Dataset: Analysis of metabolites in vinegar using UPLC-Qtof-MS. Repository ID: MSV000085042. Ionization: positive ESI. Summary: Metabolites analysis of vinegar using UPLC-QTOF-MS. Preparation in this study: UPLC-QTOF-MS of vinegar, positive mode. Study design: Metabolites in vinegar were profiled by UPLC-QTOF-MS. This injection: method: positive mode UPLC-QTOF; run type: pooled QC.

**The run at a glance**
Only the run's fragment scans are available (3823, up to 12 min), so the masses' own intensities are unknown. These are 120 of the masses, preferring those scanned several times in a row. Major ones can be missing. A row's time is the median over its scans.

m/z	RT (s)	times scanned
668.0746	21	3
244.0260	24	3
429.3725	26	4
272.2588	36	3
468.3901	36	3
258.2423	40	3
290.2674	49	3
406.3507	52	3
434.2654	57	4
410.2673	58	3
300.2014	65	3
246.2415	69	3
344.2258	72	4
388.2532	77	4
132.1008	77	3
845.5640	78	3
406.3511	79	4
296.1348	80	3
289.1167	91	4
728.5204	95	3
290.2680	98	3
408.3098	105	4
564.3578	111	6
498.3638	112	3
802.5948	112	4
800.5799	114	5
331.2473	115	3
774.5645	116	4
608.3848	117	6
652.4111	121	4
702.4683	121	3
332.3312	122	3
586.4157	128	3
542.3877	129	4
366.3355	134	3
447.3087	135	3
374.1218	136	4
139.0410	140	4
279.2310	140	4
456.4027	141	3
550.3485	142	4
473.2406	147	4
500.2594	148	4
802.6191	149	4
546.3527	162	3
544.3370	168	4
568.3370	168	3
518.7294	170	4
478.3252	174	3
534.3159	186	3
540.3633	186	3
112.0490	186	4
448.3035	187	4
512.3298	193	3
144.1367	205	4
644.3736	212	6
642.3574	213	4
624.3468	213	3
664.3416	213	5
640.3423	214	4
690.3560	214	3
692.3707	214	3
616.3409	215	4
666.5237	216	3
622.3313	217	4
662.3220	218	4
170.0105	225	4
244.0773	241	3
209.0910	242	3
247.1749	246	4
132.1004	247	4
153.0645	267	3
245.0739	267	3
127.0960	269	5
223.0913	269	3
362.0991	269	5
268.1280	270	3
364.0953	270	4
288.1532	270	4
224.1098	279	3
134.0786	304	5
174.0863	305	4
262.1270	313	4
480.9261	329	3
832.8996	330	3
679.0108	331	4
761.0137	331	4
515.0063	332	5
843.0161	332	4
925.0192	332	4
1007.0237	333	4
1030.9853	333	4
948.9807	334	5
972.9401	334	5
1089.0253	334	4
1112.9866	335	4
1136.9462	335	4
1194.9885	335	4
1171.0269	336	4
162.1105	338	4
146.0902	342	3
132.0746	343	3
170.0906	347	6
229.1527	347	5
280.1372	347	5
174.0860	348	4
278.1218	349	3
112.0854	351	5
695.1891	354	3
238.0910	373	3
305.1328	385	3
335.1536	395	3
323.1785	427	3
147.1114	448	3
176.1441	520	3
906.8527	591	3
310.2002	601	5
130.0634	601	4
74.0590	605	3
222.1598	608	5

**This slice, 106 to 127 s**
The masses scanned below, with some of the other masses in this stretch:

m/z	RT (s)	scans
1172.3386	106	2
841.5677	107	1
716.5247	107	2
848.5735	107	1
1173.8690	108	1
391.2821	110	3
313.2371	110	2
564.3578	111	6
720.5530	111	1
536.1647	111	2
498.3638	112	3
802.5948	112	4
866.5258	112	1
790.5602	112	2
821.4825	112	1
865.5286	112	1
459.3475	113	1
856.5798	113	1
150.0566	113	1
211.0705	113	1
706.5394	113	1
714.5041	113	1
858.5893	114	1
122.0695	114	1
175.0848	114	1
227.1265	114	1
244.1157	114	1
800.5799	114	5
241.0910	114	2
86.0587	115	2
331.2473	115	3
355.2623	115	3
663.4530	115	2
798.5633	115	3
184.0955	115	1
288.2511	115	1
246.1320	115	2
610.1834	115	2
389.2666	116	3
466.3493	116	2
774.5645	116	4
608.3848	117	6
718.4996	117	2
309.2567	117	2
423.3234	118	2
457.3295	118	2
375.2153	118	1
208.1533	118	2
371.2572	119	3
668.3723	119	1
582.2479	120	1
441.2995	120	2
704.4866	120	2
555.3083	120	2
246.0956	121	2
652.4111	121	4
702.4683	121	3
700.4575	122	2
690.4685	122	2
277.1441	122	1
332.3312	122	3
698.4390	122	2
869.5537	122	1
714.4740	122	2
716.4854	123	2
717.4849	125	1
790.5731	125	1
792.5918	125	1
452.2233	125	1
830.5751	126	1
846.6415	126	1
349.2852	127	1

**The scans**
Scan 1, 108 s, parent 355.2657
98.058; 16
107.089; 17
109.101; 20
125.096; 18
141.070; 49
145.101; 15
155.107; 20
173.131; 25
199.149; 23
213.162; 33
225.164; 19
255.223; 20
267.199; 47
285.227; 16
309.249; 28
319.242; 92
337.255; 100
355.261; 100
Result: Ion formula probably C18H35N4O3+. This spectrum alone may not be enough to confirm it.
Peaks:
98.058 C5H8NO+
109.101 C8H13+
125.096 C8H13O+
141.070 C11H9+
145.101 C11H13+
155.107 C9H15O2+
173.131 C13H17+
199.149 C15H19+
213.162 C16H21+
285.227 C14H29N4O2+
337.255 C18H33N4O2+

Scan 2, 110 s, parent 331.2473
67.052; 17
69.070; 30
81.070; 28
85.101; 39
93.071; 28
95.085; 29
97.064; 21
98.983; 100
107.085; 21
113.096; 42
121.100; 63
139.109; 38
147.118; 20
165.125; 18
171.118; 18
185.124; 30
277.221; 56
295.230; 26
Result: Ion formula probably C18H35O5+. This ion alone may not settle the call.
Peaks:
67.052 C5H7+
69.070 C5H9+
81.070 C6H9+
85.101 C6H13+
95.085 C7H11+
97.064 C6H9O+
107.085 C8H11+
113.096 C7H13O+
121.100 C9H13+
139.109 C9H15O+
165.125 C11H17O+
171.118 C13H15+

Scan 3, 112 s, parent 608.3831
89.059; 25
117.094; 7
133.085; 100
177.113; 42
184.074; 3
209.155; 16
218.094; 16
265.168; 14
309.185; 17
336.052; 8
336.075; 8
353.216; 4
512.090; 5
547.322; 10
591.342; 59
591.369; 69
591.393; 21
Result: Best structure, with high confidence: HO-PEG13-OH, OCCOCCOCCOCCOCCOCCOCCOCCOCCOCCOCCOCCOCCO (C26H54O14, [M+NH4]+). Likely class: Organooxygen compounds.
Peaks:
89.059 C4H9O2+
133.085 C6H13O3+
177.113 C8H17O4+
209.155 C13H21O2+
218.094 C16H12N+
309.185 C21H25O2+
Structure candidates for C26H54O14 [M+NH4]+, most likely first:
HO-PEG13-OH, OCCOCCOCCOCCOCCOCCOCCOCCOCCOCCOCCOCCOCCO (0.96)
none of these (0.04)

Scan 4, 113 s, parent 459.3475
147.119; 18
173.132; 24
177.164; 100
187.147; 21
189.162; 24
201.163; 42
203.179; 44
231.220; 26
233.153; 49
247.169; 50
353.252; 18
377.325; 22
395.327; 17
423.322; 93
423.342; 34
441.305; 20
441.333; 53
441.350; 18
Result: Ion formula probably C29H47O4+.
Peaks:
173.132 C13H17+
177.164 C13H21+
187.147 C14H19+
189.162 C14H21+
201.163 C15H21+
203.179 C15H23+
233.153 C15H21O2+
247.169 C16H23O2+
395.327 C28H43O+
423.322 C29H43O2+
441.333 C29H45O3+

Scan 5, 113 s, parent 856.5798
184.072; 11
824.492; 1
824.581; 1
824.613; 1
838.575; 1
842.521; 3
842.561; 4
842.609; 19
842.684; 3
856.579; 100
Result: Lipid: PC 42:9 (C50H82NO8P, [M+H]+).
Peaks:
184.072 C5H15NO4P+
838.575 C50H81NO7P+
842.561 C49H81NO8P+
856.579 precursor

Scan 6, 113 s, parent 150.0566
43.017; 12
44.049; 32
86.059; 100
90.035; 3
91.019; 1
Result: C5H12NO2S+; most likely C5H11NO2S as [M+H]+. No structure assigned.
Peaks:
43.017 C2H3O+
44.049 C2H6N+
86.059 C4H8NO+

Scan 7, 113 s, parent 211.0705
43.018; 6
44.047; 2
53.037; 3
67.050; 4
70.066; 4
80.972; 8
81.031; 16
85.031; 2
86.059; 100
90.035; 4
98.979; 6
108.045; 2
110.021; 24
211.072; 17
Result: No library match. Formula candidates: C9H11N2O4+ 0.78. Top candidate: [M+H]+ of C9H10N2O4. Assuming C9H11N2O4+: assigned ions: 110.021 C5H4NO2+, 90.035 C6H4N+, 86.059 C4H8NO+, 43.018 C2H3O+.

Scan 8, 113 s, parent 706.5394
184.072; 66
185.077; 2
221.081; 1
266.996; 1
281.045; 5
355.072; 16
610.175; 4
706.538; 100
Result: C38H77NO8P+; most likely C38H76NO8P as [M+H]+. No structure assigned. Likely class: Glycerophospholipids.
Peaks:
184.072 C5H15NO4P+
706.538 precursor

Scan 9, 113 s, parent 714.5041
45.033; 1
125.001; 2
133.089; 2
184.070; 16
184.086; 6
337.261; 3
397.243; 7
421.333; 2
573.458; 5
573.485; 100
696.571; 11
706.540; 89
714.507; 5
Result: Precursor ion composition C39H73NO8P+; no structure assigned.
Peaks:
573.458 C33H66O5P+
573.485 C37H65O4+
714.507 precursor

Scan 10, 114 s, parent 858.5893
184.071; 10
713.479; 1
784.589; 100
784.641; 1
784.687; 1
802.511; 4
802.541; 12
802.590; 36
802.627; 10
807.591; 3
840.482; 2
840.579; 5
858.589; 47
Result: A weak lead: PC 42:9, C50H82NO8P, [M+H]+. What was isolated is the M+2 isotope of that ion.

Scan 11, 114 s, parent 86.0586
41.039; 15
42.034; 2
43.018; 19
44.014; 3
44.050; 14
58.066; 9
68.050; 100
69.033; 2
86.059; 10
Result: Ion formula C4H8NO+; adduct and structure open.
Peaks:
41.039 C3H5+
43.018 C2H3O+
44.050 C2H6N+
58.066 C3H8N+
68.050 C4H6N+
86.059 precursor

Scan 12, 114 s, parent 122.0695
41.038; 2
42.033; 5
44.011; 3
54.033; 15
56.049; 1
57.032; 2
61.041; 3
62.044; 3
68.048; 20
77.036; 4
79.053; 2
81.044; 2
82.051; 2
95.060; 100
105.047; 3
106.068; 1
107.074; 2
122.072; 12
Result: C6H8N3+; most likely C6H7N3 as [M+H]+. No structure assigned.
Peaks:
42.033 C2H4N+
54.033 C3H4N+
68.048 C4H6N+
95.060 C5H7N2+
122.072 precursor

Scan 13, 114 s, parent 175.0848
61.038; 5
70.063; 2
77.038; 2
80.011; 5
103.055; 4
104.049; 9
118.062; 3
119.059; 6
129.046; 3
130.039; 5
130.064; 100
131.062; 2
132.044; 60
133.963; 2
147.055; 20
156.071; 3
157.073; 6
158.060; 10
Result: C10H11N2O+; most likely C10H10N2O as [M+H]+. No structure assigned.
Peaks:
80.011 C4H2NO+
104.049 C7H6N+
119.059 C7H7N2+
130.064 C9H8N+
132.044 C8H6NO+
147.055 C8H7N2O+
157.073 C10H9N2+
158.060 C10H8NO+

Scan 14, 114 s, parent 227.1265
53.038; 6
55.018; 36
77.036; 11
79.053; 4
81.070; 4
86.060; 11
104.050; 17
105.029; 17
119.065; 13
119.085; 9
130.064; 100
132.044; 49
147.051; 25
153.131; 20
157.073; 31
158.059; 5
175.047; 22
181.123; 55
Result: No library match. No formula scored well. Neutral losses: CH2O2 to 181.123. Fragments with one fitting formula: 55.018 C3H3O+.

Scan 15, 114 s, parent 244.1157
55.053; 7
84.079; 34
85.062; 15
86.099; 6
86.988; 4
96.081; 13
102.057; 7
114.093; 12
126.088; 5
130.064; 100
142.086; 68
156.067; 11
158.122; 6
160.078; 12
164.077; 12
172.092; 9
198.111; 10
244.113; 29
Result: Ion formula probably C11H18NO5+.
Peaks:
55.053 C4H7+
84.079 C5H10N+
96.081 C6H10N+
114.093 C6H12NO+
130.064 C9H8N+
142.086 C7H12NO2+
198.111 C10H16NO3+
Structure candidates for C11H17NO5 [M+H]+, most likely first:
methyl 1-(2-ethoxy-2-oxoacetyl)piperidine-4-carboxylate, CCOC(=O)C(=O)N1CCC(C(=O)OC)CC1 (0.17)
CCOC(=O)C1CCCCN1C(=O)C(=O)OC (0.10)
none of these (0.73)

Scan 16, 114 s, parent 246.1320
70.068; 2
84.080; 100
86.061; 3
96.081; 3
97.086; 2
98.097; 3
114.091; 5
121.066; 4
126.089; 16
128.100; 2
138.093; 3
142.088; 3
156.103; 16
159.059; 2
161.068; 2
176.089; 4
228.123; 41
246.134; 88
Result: Ion formula C11H20NO5+; adduct and structure open.
Peaks:
84.080 C5H10N+
114.091 C6H12NO+
121.066 C8H9O+
126.089 C7H12NO+
156.103 C8H14NO2+
228.123 C11H18NO4+
246.134 precursor

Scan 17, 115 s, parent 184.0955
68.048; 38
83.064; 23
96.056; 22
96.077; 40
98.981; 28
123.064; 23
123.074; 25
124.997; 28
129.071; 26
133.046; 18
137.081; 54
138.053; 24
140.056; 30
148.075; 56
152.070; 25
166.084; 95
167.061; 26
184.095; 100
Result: C9H14NO3+; most likely C9H13NO3 as [M+H]+. No structure assigned.
Peaks:
68.048 C4H6N+
138.053 C7H8NO2+
148.075 C9H10NO+
152.070 C8H10NO2+
166.084 C9H12NO2+
184.095 precursor
Structure candidates for C9H13NO3 [M+H]+, most likely first:
Corbadrine, CC(N)C(O)c1ccc(O)c(O)c1 (0.13)
none of these (0.87)

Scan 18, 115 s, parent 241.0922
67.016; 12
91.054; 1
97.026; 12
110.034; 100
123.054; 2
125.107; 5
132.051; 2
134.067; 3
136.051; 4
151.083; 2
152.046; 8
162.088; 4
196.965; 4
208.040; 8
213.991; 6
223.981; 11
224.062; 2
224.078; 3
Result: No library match. Formula candidates: C9H13N4O4+ 0.81. Top candidate: [M+H]+ of C9H12N4O4. Assuming C9H13N4O4+: assigned ions: 136.051 C6H6N3O+, 125.107 C7H13N2+, 110.034 C4H4N3O+, 67.016 C4H3O+.

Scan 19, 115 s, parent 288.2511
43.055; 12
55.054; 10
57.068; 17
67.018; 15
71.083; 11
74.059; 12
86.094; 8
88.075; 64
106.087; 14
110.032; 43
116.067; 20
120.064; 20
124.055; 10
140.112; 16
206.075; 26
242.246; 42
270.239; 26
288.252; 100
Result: C16H34NO3+; most likely C16H33NO3 as [M+H]+. No structure assigned.
Peaks:
43.055 C3H7+
55.054 C4H7+
67.018 C4H3O+
74.059 C3H8NO+
86.094 C5H12N+
88.075 C4H10NO+
106.087 C4H12NO2+
120.064 C4H10NO3+
242.246 C15H32NO+
270.239 C16H32NO2+
288.252 precursor
Structure candidates for C16H33NO3 [M+H]+, most likely first:
2-(dodecylamino)-4-hydroxybutanoic acid, CCCCCCCCCCCCNC(CCO)C(=O)O (0.10)
Lauryl diethanolamide, CCCCCCCCCCCC(=O)N(CCO)CCO (0.03)
none of these (0.87)

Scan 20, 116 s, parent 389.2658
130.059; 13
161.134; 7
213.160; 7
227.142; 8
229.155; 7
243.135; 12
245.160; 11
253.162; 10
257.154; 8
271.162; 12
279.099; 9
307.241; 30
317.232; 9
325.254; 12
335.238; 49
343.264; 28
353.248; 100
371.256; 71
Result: C24H37O4+; most likely C24H36O4 as [M+H]+. No structure assigned. Likely class: Steroids and steroid derivatives.
Peaks:
213.160 C16H21+
227.142 C16H19O+
229.155 C16H21O+
243.135 C16H19O2+
257.154 C17H21O2+
307.241 C23H31+
325.254 C23H33O+
335.238 C24H31O+
343.264 C23H35O2+
353.248 C24H33O2+
371.256 C24H35O3+
Structure candidates, most likely first:
3,12-Diketocholanic acid, CC(CCC(=O)O)C1CCC2C3CCC4CC(=O)CCC4(C)C3CC(=O)C12C as [M+H]+ (0.48)
3-alpha-7-beta-12-keto, CC(CCC(=O)O)C1CCC2C3C(O)CC4CC(O)CCC4(C)C3CC(=O)C12C as [M+H-H2O]+ (0.20)
7,12-Dioxo-5beta-cholan-24-oic acid, CC(CCC(=O)O)C1CCC2C3C(=O)CC4CCCCC4(C)C3CC(=O)C12C as [M+H]+ (0.07)
none of these (0.25)

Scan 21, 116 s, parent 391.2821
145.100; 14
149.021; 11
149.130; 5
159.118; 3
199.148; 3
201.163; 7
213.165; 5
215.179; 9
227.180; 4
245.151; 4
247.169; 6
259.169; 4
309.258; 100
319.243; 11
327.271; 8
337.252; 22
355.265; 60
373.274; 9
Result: Putatively 12-Ketolithocholic acid (C24H38O4, [M+H]+): CC(CCC(=O)O)C1CCC2C3CCC4CC(O)CCC4(C)C3CC(=O)C12C. Compound class: Lipids and lipid-like molecules > Steroids and steroid derivatives.
Peaks:
145.100 C11H13+
149.021 C8H5O3+
199.148 C15H19+
201.163 C15H21+
213.165 C16H21+
215.179 C16H23+
227.180 C17H23+
245.151 C16H21O2+
247.169 C16H23O2+
259.169 C17H23O2+
309.258 C23H33+
319.243 C24H31+
337.252 C24H33O+
355.265 C24H35O2+
373.274 C24H37O3+

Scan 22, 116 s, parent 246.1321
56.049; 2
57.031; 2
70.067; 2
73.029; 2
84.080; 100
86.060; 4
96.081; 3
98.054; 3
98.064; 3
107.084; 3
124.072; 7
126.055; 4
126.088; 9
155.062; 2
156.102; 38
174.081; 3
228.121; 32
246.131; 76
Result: Ion formula C11H20NO5+; adduct and structure open.
Peaks:
84.080 C5H10N+
156.102 C8H14NO2+
228.121 C11H18NO4+
246.131 precursor

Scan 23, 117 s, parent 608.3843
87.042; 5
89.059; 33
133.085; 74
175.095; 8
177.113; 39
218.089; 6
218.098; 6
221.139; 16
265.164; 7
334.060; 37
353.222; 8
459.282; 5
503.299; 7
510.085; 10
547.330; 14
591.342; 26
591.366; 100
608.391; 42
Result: Ion formula C26H58NO14+; adduct and structure open. Likely class: Organooxygen compounds.
Peaks:
87.042 C4H7O2+
89.059 C4H9O2+
133.085 C6H13O3+
175.095 C8H15O4+
265.164 C12H25O6+
459.282 C20H43O11+
503.299 C22H47O12+
547.330 C24H51O13+

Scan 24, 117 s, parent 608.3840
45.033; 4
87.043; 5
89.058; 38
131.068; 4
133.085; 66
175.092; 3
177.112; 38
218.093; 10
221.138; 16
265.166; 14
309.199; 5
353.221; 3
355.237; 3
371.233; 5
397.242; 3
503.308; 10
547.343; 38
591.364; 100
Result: Ion formula C26H58NO14+; adduct and structure open. Likely class: Organooxygen compounds. A better scan would help confirm this.
Peaks:
45.033 C2H5O+
87.043 C4H7O2+
89.058 C4H9O2+
131.068 C6H11O3+
133.085 C6H13O3+
177.112 C8H17O4+
221.138 C10H21O5+
503.308 C22H47O12+

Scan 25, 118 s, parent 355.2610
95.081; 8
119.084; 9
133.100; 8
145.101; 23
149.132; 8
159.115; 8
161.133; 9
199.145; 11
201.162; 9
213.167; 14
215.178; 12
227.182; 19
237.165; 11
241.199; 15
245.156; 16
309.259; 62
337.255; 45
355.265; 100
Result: Elutes with scan 21, and the two masses fit one molecule, C24H38O4, as [M+H]+ there and [M+H-2H2O]+ here. So this ion is probably C24H35O2+.
Peaks:
119.084 C9H11+
133.100 C10H13+
145.101 C11H13+
149.132 C11H17+
159.115 C12H15+
161.133 C12H17+
199.145 C15H19+
201.162 C15H21+
215.178 C16H23+
237.165 C18H21+
309.259 C23H33+
355.265 precursor

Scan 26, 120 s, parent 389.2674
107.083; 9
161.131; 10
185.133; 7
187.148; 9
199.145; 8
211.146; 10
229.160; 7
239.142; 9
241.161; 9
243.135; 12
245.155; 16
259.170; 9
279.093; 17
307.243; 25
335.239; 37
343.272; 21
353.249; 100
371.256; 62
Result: C24H37O4+; most likely C24H36O4 as [M+H]+. No structure assigned. Likely class: Steroids and steroid derivatives.
Peaks:
107.083 C8H11+
161.131 C12H17+
185.133 C14H17+
187.148 C14H19+
199.145 C15H19+
211.146 C16H19+
229.160 C16H21O+
243.135 C16H19O2+
245.155 C16H21O2+
259.170 C17H23O2+
307.243 C23H31+
353.249 C24H33O2+
371.256 C24H35O3+
Structure candidates for C24H36O4 [M+H]+, most likely first:
3,12-Diketocholanic acid, CC(CCC(=O)O)C1CCC2C3CCC4CC(=O)CCC4(C)C3CC(=O)C12C (0.25)
9(11),(5beta)-Cholenic acid-3alpha-ol-12-one, CC(CCC(=O)O)C1CCC2C3CCC4CC(O)CCC4(C)C3=CC(=O)C12C (0.05)
7alpha-hydroxy-3-oxochol-4-en-24-oate, CC(CCC(=O)O)C1CCC2C3C(O)CC4=CC(=O)CCC4(C)C3CCC12C (0.03)
none of these (0.67)

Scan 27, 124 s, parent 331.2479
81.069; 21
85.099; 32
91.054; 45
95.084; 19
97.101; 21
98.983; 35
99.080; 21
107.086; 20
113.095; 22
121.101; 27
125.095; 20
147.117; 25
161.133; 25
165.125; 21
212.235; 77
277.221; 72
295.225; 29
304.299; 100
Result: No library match. No formula scored well. Neutral losses: 2 H2O to 295.225. Fragments with one fitting formula: 121.101 C9H13+, 107.086 C8H11+, 97.101 C7H13+, 85.099 C6H13+.

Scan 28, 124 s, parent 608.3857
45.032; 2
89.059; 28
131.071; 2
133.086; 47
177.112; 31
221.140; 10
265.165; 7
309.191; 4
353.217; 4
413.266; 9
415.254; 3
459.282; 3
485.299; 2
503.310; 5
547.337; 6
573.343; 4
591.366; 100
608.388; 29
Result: Ion formula C26H58NO14+; adduct and structure open. A better scan would help confirm this.
Peaks:
89.059 C4H9O2+
133.086 C6H13O3+
177.112 C8H17O4+
608.388 precursor

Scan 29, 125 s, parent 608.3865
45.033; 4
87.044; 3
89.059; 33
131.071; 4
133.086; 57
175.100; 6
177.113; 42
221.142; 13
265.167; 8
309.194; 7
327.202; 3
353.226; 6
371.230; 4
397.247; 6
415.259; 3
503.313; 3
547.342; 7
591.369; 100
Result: Ion formula C26H58NO14+; adduct and structure open. Likely class: Organooxygen compounds. A better scan would help confirm this.
Peaks:
45.033 C2H5O+
89.059 C4H9O2+
131.071 C6H11O3+
133.086 C6H13O3+

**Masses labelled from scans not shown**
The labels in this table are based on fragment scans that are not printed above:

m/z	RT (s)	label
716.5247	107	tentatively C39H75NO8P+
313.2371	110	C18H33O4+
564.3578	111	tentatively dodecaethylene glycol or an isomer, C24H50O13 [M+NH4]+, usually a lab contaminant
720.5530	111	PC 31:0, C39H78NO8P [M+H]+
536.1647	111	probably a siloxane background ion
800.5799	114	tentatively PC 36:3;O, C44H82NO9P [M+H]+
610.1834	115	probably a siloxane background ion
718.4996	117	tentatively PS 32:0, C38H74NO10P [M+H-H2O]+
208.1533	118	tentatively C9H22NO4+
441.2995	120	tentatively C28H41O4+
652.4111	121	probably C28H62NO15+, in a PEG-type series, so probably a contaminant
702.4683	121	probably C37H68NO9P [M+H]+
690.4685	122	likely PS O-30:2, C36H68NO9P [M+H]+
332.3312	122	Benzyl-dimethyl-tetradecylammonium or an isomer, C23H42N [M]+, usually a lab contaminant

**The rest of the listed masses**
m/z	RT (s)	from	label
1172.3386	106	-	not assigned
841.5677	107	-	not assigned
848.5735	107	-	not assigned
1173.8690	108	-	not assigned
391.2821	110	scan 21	putatively 12-Ketolithocholic acid, C24H38O4 [M+H]+
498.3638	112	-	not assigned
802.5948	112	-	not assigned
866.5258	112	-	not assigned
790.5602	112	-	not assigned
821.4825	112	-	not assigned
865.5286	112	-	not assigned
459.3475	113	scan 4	tentatively C29H47O4+
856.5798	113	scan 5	PC 42:9, C50H82NO8P [M+H]+
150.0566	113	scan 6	probably C5H11NO2S [M+H]+
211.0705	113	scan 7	not assigned
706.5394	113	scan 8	probably C38H76NO8P [M+H]+
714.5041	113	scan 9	C39H73NO8P+
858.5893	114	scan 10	perhaps an isotope peak of C50H83NO8P+
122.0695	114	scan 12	probably C6H7N3 [M+H]+
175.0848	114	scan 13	probably C10H10N2O [M+H]+
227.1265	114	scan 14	not assigned
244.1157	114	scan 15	tentatively C11H18NO5+
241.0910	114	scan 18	not assigned
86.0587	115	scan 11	C4H8NO+
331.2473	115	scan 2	tentatively C18H35O5+
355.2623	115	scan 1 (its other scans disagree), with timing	tentatively C18H35N4O3+, though it may just be [M+H-2H2O]+ of the molecule that gives 391.2821 (putatively 12-Ketolithocholic acid)
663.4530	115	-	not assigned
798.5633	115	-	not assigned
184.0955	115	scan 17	probably C9H13NO3 [M+H]+
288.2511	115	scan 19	probably C16H33NO3 [M+H]+
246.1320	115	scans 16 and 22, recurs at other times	C11H20NO5+ (perhaps background, or a peak's tail)
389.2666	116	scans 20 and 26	probably C24H36O4 [M+H]+
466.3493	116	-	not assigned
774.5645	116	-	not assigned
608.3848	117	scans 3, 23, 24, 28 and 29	HO-PEG13-OH, C26H54O14 [M+NH4]+, usually a lab contaminant
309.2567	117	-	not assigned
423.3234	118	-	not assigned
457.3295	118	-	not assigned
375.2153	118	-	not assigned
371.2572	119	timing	probably [M+H-H2O]+ of the molecule that gives 389.2666 (C24H36O4)
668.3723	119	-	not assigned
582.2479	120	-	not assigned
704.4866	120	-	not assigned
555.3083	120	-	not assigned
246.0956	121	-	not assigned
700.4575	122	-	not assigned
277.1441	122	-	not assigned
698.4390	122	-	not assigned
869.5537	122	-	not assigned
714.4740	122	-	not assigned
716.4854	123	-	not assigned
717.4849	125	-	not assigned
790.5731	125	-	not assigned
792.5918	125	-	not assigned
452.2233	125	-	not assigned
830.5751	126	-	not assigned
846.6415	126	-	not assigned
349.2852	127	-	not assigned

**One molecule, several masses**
- At 116 s, 2 masses probably come from one molecule, C24H36O4: 389.2666 [M+H]+ and 371.2572 [M+H-H2O]+.